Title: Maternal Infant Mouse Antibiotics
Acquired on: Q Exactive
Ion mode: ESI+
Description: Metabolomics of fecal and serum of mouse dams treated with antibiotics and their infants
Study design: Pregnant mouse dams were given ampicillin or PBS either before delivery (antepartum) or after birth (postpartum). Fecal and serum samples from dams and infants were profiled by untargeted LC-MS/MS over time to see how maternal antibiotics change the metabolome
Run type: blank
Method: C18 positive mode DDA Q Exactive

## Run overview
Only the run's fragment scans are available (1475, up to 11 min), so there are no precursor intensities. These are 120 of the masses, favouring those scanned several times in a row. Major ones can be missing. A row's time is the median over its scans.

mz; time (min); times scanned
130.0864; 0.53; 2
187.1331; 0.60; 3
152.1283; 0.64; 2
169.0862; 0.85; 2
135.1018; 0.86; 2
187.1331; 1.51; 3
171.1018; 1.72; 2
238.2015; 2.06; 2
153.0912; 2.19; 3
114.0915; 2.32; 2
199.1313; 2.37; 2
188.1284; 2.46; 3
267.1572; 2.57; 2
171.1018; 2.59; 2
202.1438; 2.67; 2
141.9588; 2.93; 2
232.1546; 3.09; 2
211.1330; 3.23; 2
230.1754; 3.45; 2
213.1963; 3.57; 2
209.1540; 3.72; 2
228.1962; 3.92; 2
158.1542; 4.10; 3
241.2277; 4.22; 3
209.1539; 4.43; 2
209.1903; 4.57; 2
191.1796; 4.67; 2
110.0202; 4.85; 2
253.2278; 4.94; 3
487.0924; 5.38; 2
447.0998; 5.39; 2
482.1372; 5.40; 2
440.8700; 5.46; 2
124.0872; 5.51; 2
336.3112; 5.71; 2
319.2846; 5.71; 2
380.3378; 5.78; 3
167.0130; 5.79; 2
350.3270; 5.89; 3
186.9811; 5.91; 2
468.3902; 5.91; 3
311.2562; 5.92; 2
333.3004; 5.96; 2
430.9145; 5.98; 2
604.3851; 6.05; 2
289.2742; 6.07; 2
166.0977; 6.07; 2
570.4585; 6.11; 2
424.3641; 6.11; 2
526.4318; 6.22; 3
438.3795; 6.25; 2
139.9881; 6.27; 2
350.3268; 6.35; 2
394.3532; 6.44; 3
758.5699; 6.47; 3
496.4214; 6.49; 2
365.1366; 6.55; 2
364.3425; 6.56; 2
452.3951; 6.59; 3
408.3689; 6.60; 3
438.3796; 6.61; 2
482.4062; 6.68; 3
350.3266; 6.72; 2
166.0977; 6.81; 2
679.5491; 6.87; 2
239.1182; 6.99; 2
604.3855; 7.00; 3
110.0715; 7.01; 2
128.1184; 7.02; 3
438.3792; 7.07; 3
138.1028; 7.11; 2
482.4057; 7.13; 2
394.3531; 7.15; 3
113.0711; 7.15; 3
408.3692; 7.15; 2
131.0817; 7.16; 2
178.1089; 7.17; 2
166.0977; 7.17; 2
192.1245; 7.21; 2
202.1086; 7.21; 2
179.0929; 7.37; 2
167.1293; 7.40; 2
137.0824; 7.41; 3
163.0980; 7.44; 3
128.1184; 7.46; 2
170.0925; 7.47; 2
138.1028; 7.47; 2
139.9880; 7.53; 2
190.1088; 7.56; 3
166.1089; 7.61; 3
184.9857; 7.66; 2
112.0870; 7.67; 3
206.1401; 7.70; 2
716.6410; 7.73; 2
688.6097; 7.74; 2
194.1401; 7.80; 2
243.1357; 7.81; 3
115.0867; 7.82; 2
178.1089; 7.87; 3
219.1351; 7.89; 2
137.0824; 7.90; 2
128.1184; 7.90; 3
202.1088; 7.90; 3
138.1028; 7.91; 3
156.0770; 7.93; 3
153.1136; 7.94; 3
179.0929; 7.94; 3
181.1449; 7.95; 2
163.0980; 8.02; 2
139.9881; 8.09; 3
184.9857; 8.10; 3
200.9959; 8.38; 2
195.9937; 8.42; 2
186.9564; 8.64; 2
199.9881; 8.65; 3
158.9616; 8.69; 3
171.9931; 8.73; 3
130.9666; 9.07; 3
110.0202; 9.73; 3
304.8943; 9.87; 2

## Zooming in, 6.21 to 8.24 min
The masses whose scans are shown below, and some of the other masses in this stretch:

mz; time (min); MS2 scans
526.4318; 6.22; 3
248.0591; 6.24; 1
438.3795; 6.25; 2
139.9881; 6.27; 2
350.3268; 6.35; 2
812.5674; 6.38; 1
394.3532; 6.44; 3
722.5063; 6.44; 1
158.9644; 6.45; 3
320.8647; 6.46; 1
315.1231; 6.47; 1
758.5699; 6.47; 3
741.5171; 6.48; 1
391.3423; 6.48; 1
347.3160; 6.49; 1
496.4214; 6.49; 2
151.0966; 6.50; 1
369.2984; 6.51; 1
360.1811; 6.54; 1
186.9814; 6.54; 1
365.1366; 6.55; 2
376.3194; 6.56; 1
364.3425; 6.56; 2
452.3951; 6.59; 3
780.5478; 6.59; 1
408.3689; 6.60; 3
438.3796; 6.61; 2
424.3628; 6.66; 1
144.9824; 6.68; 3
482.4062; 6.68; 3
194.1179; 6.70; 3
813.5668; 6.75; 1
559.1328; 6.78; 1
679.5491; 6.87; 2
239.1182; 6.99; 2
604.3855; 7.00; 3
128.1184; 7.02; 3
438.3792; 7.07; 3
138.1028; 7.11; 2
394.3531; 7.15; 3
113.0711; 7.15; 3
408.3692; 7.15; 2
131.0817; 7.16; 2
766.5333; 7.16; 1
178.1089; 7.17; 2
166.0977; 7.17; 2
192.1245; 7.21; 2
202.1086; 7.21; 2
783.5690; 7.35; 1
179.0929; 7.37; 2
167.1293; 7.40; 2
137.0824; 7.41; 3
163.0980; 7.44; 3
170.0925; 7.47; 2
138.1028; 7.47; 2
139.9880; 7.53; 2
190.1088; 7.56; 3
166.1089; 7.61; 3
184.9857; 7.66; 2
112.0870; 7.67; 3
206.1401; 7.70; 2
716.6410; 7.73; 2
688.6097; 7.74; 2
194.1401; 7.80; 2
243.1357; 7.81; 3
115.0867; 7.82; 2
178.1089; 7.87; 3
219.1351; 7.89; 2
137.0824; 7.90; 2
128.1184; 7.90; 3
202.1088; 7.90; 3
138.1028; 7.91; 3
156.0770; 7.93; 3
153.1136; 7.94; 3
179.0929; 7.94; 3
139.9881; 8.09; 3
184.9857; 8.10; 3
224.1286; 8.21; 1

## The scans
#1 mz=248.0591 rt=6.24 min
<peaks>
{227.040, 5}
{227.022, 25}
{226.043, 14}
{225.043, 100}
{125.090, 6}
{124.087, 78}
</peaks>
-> Likely siloxane background ion.

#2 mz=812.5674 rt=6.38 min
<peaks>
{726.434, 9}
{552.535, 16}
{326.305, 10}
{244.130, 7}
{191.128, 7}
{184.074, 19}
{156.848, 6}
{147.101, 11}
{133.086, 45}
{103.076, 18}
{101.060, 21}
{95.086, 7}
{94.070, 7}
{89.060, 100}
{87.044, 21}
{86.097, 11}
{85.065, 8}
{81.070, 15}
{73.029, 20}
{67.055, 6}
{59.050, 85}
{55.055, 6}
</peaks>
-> Ion C41H83NO12P+, likely [M+H]+ of C41H82NO12P; structure open.
Fragment ions: m/z 55.055 C4H7+; m/z 59.050 C3H7O+; m/z 67.055 C5H7+; m/z 73.029 C3H5O2+; m/z 81.070 C6H9+; m/z 85.065 C5H9O+; m/z 86.097 C5H12N+; m/z 87.044 C4H7O2+; m/z 95.086 C7H11+; m/z 101.060 C5H9O2+; m/z 103.076 C5H11O2+; m/z 147.101 C7H15O3+; m/z 184.074 C5H15NO4P+; m/z 191.128 C9H19O4+; m/z 326.305 C20H40NO2+; m/z 552.535 C35H70NO3+

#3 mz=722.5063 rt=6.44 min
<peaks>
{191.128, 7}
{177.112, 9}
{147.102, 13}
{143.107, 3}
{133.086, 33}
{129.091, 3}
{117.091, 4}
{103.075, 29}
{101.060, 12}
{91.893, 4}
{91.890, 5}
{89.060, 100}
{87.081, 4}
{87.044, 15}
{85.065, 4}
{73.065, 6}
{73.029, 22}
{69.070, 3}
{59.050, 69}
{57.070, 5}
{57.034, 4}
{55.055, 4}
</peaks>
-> Ion formula probably C37H72NO12+. This spectrum alone may not be enough to confirm it.
Ranked candidates for C37H68O12 [M+NH4]+: CCCCCCCCCc1ccc(OCCOCCOCCOCCOCCOCCOCCOCCOCCOCCOCCO)cc1: 0.12; other: 0.88
Fragment ions: m/z 55.055 C4H7+; m/z 57.034 C3H5O+; m/z 57.070 C4H9+; m/z 59.050 C3H7O+; m/z 73.029 C3H5O2+; m/z 73.065 C4H9O+; m/z 87.044 C4H7O2+; m/z 89.060 C4H9O2+; m/z 101.060 C5H9O2+; m/z 103.075 C5H11O2+; m/z 133.086 C6H13O3+; m/z 147.102 C7H15O3+; m/z 177.112 C8H17O4+; m/z 191.128 C9H19O4+

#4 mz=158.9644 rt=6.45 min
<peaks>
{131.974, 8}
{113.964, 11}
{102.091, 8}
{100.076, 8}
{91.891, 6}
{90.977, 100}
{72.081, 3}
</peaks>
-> Likely salt cluster ion.

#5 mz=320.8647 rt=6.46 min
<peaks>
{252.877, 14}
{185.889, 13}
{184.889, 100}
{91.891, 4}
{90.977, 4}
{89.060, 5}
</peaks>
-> Likely inorganic or metal-containing ion.

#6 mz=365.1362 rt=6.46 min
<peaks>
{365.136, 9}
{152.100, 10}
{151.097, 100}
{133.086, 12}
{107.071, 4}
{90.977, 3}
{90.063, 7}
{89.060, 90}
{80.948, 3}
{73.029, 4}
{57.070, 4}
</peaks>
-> Tentatively Di(propylene glycol) dibenzoate, CC(COCC(C)OC(=O)c1ccccc1)OC(=O)c1ccccc1 (C20H22O5, [M+Na]+). Another ion of the same compound would help confirm this.
Fragment ions: m/z 151.097 C6H15O4+; m/z 365.136 C20H22NaO5+ precursor

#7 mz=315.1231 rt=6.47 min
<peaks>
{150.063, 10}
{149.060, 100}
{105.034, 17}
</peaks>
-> Likely Diethylene glycol dibenzoate, O=C(OCCOCCOC(=O)c1ccccc1)c1ccccc1 (C18H18O5, [M+H]+).
Ranked candidates for C18H18O5 [M+H]+: Diethylene glycol dibenzoate, O=C(OCCOCCOC(=O)c1ccccc1)c1ccccc1: 0.84; other: 0.16
Fragment ions: m/z 105.034 C7H5O+ benzoyl; m/z 149.060 C9H9O2+ (*CCOC(=O)c1ccccc1)

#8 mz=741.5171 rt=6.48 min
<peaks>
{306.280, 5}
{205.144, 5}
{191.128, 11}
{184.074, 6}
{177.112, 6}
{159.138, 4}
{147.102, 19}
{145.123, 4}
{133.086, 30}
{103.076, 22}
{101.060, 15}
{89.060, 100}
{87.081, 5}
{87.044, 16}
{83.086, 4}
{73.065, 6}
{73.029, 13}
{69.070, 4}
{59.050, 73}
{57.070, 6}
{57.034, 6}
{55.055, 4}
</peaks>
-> Ion formula probably C42H69N4O7+. A better scan would help confirm this.
Fragment ions: m/z 55.055 C4H7+; m/z 57.034 C3H5O+; m/z 57.070 C4H9+; m/z 59.050 C3H7O+; m/z 69.070 C5H9+; m/z 73.029 C3H5O2+; m/z 73.065 C4H9O+; m/z 83.086 C6H11+; m/z 87.044 C4H7O2+; m/z 87.081 C5H11O+; m/z 101.060 C5H9O2+; m/z 103.076 C5H11O2+; m/z 147.102 C7H15O3+; m/z 159.138 C9H19O2+; m/z 191.128 C9H19O4+; m/z 205.144 C10H21O4+; m/z 306.280 C20H36NO+

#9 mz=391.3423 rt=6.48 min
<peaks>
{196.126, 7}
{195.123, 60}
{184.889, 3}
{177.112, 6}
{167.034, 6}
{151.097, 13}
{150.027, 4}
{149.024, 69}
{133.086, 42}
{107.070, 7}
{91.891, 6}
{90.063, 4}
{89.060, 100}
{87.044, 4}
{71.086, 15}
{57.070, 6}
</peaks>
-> Tentatively 2-[2-[2-(2-tetradecoxyethoxy)ethoxy]ethoxy]ethanol, CCCCCCCCCCCCCCOCCOCCOCCOCCO or a related isomer (C22H46O5, [M+H]+).
Fragment ions: m/z 57.070 C4H9+; m/z 71.086 C5H11+; m/z 107.070 C4H11O3+; m/z 151.097 C6H15O4+; m/z 195.123 C8H19O5+

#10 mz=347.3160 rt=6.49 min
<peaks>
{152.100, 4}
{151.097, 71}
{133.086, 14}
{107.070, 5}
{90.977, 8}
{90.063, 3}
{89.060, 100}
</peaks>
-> Likely 2-[2-(2-tetradecoxyethoxy)ethoxy]ethanol, CCCCCCCCCCCCCCOCCOCCOCCO or a close isomer (C20H42O4, [M+H]+). Class: Organooxygen compounds.
Fragment ions: m/z 107.070 C4H11O3+; m/z 151.097 C6H15O4+

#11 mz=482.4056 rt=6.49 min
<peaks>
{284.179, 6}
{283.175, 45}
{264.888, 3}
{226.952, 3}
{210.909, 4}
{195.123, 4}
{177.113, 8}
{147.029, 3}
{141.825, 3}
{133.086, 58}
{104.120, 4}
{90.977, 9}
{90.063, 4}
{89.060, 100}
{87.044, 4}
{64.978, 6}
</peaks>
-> Ion C25H56NO7+, likely [M+NH4]+ of C25H52O7; structure open. Class: Organooxygen compounds.
Ranked candidates for C25H52O7 [M+NH4]+: CCCCCCCCCCCCCOCCOCCOCCOCCOCCOCCO: 0.23; CCCCCCCCCCCC(C)OCCOCCOCCOCCOCCOCCO (in silico): 0.09; other: 0.68
Fragment ions: m/z 283.175 C12H27O7+

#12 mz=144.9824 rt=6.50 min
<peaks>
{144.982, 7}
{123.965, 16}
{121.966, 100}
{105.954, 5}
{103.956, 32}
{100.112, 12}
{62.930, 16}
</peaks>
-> Likely inorganic or metal-containing ion.

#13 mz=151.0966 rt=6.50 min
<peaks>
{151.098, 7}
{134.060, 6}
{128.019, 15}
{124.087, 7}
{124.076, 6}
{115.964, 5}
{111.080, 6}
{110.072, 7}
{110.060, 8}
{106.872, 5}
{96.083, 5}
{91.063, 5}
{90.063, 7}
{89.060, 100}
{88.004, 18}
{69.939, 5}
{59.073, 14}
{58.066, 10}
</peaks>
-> Likely Triethylene glycol, OCCOCCOCCO (C6H14O4, [M+H]+).
Ranked candidates for C6H14O4 [M+H]+: Triethylene glycol, OCCOCCOCCO: 0.73; other: 0.27
Fragment ions: m/z 89.060 C4H9O2+ (*CCOCCO); m/z 151.098 C6H15O4+ precursor

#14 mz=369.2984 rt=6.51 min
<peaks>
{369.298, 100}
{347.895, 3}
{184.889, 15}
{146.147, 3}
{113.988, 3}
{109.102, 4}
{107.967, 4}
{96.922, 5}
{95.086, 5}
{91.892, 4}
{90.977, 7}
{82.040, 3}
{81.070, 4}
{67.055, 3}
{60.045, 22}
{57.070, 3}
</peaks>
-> Appears at about the same time as scan 10, and together they fit one molecule, C20H42O4, as [M+H]+ there and [M+Na]+ here. Going by this scan only: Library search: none. Formula: undetermined. Fragments with one fitting formula: 109.102 C8H13+, 95.086 C7H11+, 82.040 C3H4N3+, 81.070 C6H9+, 67.055 C5H7+, 60.045 C2H6NO+, 57.070 C4H9+.

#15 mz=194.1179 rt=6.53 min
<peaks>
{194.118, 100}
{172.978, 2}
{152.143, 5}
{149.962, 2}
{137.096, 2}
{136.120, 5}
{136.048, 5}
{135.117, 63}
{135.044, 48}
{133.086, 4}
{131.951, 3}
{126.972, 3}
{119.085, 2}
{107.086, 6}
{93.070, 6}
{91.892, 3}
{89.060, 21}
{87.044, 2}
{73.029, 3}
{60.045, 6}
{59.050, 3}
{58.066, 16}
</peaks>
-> Ion formula probably C11H16NO2+.
Fragment ions: m/z 58.066 C3H8N+; m/z 59.050 C3H7O+; m/z 60.045 C2H6NO+; m/z 73.029 C3H5O2+; m/z 93.070 C7H9+; m/z 107.086 C8H11+ (C3H5NO2 lost); m/z 135.044 C8H7O2+ (C3H9N lost); m/z 135.117 C10H15+ (CHNO2 lost); m/z 194.118 C11H16NO2+ precursor

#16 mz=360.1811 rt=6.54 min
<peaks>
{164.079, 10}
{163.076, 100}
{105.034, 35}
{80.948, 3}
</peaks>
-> Tentatively Di(propylene glycol) dibenzoate, CC(COCC(C)OC(=O)c1ccccc1)OC(=O)c1ccccc1 (C20H22O5, [M+NH4]+).
Ranked candidates for C20H22O5 [M+NH4]+: Di(propylene glycol) dibenzoate, CC(COCC(C)OC(=O)c1ccccc1)OC(=O)c1ccccc1: 0.62; 2-(2-benzoyloxypropoxy)propyl benzoate, CC(COC(=O)c1ccccc1)OCC(C)OC(=O)c1ccccc1: 0.14; 2-(1-benzoyloxypropan-2-yloxy)propyl benzoate, CC(COC(=O)c1ccccc1)OC(C)COC(=O)c1ccccc1: 0.06; 3-(3-benzoyloxypropoxy)propyl benzoate, O=C(OCCCOCCCOC(=O)c1ccccc1)c1ccccc1: 0.04; other: 0.14
Fragment ions: m/z 105.034 C7H5O+; m/z 163.076 C10H11O2+

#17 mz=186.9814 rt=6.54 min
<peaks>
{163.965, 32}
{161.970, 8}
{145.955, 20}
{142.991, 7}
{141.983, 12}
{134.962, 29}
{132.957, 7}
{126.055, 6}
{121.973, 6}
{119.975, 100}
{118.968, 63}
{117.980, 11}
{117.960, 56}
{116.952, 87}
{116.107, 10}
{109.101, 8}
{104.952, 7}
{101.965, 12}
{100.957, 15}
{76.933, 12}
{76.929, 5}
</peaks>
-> Likely inorganic or metal-containing ion.

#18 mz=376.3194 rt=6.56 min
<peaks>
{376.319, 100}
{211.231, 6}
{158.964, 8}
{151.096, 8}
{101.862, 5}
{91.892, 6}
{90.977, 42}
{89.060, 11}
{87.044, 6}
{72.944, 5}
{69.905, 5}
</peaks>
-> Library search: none. Formula: undetermined. Fragments with one fitting formula: 89.060 C4H9O2+, 87.044 C4H7O2+. Possible markers: 89.060 (polyethylene glycol unit).

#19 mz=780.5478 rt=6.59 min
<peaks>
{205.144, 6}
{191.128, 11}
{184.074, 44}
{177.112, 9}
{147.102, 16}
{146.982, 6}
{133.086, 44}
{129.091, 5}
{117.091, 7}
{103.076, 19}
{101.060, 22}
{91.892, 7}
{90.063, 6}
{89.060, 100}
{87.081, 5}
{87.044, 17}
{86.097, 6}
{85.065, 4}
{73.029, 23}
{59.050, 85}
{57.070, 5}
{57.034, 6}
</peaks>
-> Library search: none. Formula: undetermined. Fragments with one fitting formula: 147.102 C7H15O3+, 133.086 C6H13O3+, 129.091 C7H13O2+, 117.091 C6H13O2+, 103.076 C5H11O2+, 101.060 C5H9O2+, 89.060 C4H9O2+, 87.081 C5H11O+, 87.044 C4H7O2+, 86.097 C5H12N+, 73.029 C3H5O2+, 59.050 C3H7O+, 57.034 C3H5O+. Possible markers: 133.086 (polyethylene glycol unit), 89.060 (polyethylene glycol unit).

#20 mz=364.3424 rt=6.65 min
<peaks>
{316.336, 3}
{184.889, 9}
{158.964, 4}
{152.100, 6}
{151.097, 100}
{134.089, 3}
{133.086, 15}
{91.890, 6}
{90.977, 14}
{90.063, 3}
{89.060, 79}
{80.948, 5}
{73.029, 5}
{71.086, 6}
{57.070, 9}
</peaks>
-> Comes out with scan 10, and the two masses fit one molecule, C20H42O4, as [M+H]+ there and [M+NH4]+ here. Tentatively 2-[2-(2-tetradecoxyethoxy)ethoxy]ethanol, CCCCCCCCCCCCCCOCCOCCOCCO or a related isomer (C20H42O4, [M+NH4]+).
Fragment ions: m/z 57.070 C4H9+; m/z 71.086 C5H11+; m/z 73.029 C3H5O2+; m/z 151.097 C6H15O4+

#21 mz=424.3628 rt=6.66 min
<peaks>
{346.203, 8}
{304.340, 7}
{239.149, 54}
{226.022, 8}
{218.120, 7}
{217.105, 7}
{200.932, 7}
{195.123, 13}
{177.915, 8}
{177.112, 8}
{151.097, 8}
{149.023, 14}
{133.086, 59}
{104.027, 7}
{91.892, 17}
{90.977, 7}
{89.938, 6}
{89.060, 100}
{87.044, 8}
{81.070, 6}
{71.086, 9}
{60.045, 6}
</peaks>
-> Likely Laureth-5, CCCCCCCCCCCCOCCOCCOCCOCCOCCO or a close isomer (C22H46O6, [M+NH4]+).
Ranked candidates for C22H46O6 [M+NH4]+: Laureth-5, CCCCCCCCCCCCOCCOCCOCCOCCOCCO: 0.47; CCCCCCCCCCC(C)OCCOCCOCCOCCOCCO: 0.17; CCCCCCCCCC(CC)OCCOCCOCCOCCOCCO: 0.09; CCCCCCCC(CCCC)OCCOCCOCCOCCOCCO: 0.04; other: 0.23
Fragment ions: m/z 71.086 C5H11+; m/z 81.070 C6H9+; m/z 87.044 C4H7O2+; m/z 151.097 C6H15O4+; m/z 195.123 C8H19O5+; m/z 239.149 C10H23O6+

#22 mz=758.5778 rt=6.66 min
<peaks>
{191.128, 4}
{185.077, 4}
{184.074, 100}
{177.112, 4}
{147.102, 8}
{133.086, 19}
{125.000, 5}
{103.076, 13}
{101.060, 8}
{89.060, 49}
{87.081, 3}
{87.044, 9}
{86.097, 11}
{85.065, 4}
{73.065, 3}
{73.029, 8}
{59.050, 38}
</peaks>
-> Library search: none. Formula: undetermined. Fragments with one fitting formula: 147.102 C7H15O3+, 133.086 C6H13O3+, 103.076 C5H11O2+, 101.060 C5H9O2+, 89.060 C4H9O2+, 87.044 C4H7O2+, 86.097 C5H12N+, 73.029 C3H5O2+, 59.050 C3H7O+. Possible markers: 133.086 (polyethylene glycol unit), 89.060 (polyethylene glycol unit).

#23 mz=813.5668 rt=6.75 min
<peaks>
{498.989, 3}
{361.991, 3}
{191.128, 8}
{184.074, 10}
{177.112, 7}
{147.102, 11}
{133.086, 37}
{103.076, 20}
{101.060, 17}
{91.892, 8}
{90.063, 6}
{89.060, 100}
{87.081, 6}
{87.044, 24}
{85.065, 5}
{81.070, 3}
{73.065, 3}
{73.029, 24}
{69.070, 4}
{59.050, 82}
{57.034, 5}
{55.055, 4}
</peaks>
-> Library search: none. Formula: undetermined. Fragments with one fitting formula: 147.102 C7H15O3+, 133.086 C6H13O3+, 103.076 C5H11O2+, 101.060 C5H9O2+, 89.060 C4H9O2+, 87.081 C5H11O+, 87.044 C4H7O2+, 85.065 C5H9O+, 73.029 C3H5O2+, 59.050 C3H7O+, 57.034 C3H5O+. Possible markers: 133.086 (polyethylene glycol unit), 89.060 (polyethylene glycol unit).

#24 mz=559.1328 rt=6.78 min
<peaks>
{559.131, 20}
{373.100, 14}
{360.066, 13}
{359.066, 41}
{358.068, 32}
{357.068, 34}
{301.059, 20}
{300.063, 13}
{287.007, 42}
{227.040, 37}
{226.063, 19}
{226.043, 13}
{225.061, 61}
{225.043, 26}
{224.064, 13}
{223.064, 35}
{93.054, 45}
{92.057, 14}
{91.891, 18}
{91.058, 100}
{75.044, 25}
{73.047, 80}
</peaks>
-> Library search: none. Formula: undetermined. Fragments with one fitting formula: 93.054 C3H9O3+, 75.044 C3H7O2+.

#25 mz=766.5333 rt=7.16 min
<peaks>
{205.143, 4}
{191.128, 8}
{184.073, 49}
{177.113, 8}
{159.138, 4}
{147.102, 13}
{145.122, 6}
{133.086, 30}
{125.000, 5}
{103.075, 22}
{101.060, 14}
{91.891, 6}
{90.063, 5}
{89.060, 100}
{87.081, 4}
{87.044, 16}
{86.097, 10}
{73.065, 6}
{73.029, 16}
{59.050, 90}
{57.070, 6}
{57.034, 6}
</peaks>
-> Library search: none. Formula: undetermined. Fragments with one fitting formula: 147.102 C7H15O3+, 145.122 C8H17O2+, 133.086 C6H13O3+, 103.075 C5H11O2+, 101.060 C5H9O2+, 89.060 C4H9O2+, 87.044 C4H7O2+, 86.097 C5H12N+, 73.065 C4H9O+, 73.029 C3H5O2+, 59.050 C3H7O+, 57.070 C4H9+, 57.034 C3H5O+. Possible markers: 133.086 (polyethylene glycol unit), 89.060 (polyethylene glycol unit).

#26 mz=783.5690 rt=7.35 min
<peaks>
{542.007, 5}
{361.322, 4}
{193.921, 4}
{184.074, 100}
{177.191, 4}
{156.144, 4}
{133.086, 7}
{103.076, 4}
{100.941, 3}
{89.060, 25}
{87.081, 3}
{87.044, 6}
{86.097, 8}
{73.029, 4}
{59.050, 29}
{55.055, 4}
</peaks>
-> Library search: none. Formula: undetermined. Fragments with one fitting formula: 133.086 C6H13O3+, 89.060 C4H9O2+, 87.044 C4H7O2+, 86.097 C5H12N+, 59.050 C3H7O+. Possible markers: 89.060 (polyethylene glycol unit).

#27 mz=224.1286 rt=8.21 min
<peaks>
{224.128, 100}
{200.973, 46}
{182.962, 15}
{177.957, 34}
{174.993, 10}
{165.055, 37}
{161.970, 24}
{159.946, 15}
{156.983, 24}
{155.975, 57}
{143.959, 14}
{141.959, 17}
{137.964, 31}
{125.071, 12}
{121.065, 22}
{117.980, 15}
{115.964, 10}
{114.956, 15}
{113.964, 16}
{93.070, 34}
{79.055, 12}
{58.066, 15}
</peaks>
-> Ion formula C12H18NO3+; adduct and structure open. A better scan would help confirm this. Some main peaks are unassigned, so the spectrum may be mixed.

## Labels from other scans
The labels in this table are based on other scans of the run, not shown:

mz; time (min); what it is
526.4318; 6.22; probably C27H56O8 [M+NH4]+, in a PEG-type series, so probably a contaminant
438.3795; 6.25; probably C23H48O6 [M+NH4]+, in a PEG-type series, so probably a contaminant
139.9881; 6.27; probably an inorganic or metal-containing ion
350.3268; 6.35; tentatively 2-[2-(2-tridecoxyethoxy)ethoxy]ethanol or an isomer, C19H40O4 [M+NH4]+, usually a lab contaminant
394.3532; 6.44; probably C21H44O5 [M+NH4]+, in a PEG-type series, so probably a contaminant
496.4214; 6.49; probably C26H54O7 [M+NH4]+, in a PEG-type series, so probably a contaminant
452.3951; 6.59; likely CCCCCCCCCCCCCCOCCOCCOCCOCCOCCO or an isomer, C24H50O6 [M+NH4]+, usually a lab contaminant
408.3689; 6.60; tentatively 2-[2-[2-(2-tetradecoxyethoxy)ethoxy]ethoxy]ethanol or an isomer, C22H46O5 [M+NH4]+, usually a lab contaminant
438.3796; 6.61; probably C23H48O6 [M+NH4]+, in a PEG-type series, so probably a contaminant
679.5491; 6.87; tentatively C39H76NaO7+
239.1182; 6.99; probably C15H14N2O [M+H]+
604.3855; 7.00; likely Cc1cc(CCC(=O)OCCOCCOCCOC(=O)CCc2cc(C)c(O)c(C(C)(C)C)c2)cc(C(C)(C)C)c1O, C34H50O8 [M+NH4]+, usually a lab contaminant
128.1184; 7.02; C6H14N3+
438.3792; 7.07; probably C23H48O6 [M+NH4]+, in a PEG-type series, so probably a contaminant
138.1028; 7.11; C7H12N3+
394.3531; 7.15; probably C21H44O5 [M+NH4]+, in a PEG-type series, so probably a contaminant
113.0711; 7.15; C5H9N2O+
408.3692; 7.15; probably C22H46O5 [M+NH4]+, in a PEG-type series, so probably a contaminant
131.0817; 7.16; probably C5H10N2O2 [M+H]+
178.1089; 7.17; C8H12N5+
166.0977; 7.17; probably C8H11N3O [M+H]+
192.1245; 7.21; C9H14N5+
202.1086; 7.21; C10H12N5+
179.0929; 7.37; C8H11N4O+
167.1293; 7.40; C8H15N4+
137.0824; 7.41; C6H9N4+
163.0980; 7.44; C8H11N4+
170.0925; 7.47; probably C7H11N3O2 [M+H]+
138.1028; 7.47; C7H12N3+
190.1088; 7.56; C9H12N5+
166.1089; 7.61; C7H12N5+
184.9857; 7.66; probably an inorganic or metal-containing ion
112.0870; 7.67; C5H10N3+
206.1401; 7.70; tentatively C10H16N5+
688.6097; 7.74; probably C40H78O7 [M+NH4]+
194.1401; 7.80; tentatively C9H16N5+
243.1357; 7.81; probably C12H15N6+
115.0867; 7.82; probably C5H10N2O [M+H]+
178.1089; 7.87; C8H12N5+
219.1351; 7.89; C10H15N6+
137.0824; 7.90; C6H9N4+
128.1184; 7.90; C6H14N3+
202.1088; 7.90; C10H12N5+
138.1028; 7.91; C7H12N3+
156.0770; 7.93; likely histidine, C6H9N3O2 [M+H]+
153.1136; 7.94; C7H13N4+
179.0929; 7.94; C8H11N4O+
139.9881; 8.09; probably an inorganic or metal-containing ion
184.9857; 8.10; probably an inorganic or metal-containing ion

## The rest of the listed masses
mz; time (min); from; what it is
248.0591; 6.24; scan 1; probably a siloxane background ion
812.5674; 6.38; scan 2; probably C41H82NO12P [M+H]+
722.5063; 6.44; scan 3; tentatively C37H72NO12+
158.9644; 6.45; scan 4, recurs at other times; probably a salt cluster ion (perhaps background, or a peak's tail)
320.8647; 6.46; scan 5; probably an inorganic or metal-containing ion
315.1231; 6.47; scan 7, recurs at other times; likely Diethylene glycol dibenzoate, C18H18O5 [M+H]+, usually a lab contaminant (perhaps background, or a peak's tail)
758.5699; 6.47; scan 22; not assigned
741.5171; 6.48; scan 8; tentatively C42H69N4O7+
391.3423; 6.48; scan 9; tentatively 2-[2-[2-(2-tetradecoxyethoxy)ethoxy]ethoxy]ethanol or an isomer, C22H46O5 [M+H]+, usually a lab contaminant
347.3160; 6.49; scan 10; likely 2-[2-(2-tetradecoxyethoxy)ethoxy]ethanol or an isomer, C20H42O4 [M+H]+, usually a lab contaminant
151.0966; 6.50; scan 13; likely Triethylene glycol, C6H14O4 [M+H]+, usually a lab contaminant
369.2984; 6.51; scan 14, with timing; probably [M+Na]+ of the molecule that gives 347.3160 (likely 2-[2-(2-tetradecoxyethoxy)ethoxy]ethanol or an isomer), usually a lab contaminant
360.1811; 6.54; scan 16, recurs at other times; tentatively Di(propylene glycol) dibenzoate, C20H22O5 [M+NH4]+, usually a lab contaminant (perhaps background, or a peak's tail)
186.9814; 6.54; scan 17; probably an inorganic or metal-containing ion
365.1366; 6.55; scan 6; tentatively Di(propylene glycol) dibenzoate, C20H22O5 [M+Na]+, usually a lab contaminant
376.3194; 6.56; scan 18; not assigned
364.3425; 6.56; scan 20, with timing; probably [M+NH4]+ of the molecule that gives 347.3160 (likely 2-[2-(2-tetradecoxyethoxy)ethoxy]ethanol or an isomer), usually a lab contaminant
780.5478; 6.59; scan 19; not assigned
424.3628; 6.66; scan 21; likely Laureth-5 or an isomer, C22H46O6 [M+NH4]+, usually a lab contaminant
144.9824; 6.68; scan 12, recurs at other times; probably an inorganic or metal-containing ion (perhaps background, or a peak's tail)
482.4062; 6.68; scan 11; probably C25H52O7 [M+NH4]+, in a PEG-type series, so probably a contaminant
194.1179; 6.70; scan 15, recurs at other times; tentatively C11H16NO2+ (perhaps background, or a peak's tail)
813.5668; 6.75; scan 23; not assigned
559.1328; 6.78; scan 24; not assigned
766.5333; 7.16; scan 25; not assigned
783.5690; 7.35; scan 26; not assigned
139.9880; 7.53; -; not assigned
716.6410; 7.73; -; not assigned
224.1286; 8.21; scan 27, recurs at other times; probably C12H18NO3+ (the spectrum may be mixed) (perhaps background, or a peak's tail)

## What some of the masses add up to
- At 6.49 min, 3 masses probably come from one molecule, likely 2-[2-(2-tetradecoxyethoxy)ethoxy]ethanol or an isomer (C20H42O4), usually a lab contaminant: 347.3160 [M+H]+, 369.2984 [M+Na]+ and 364.3425 [M+NH4]+.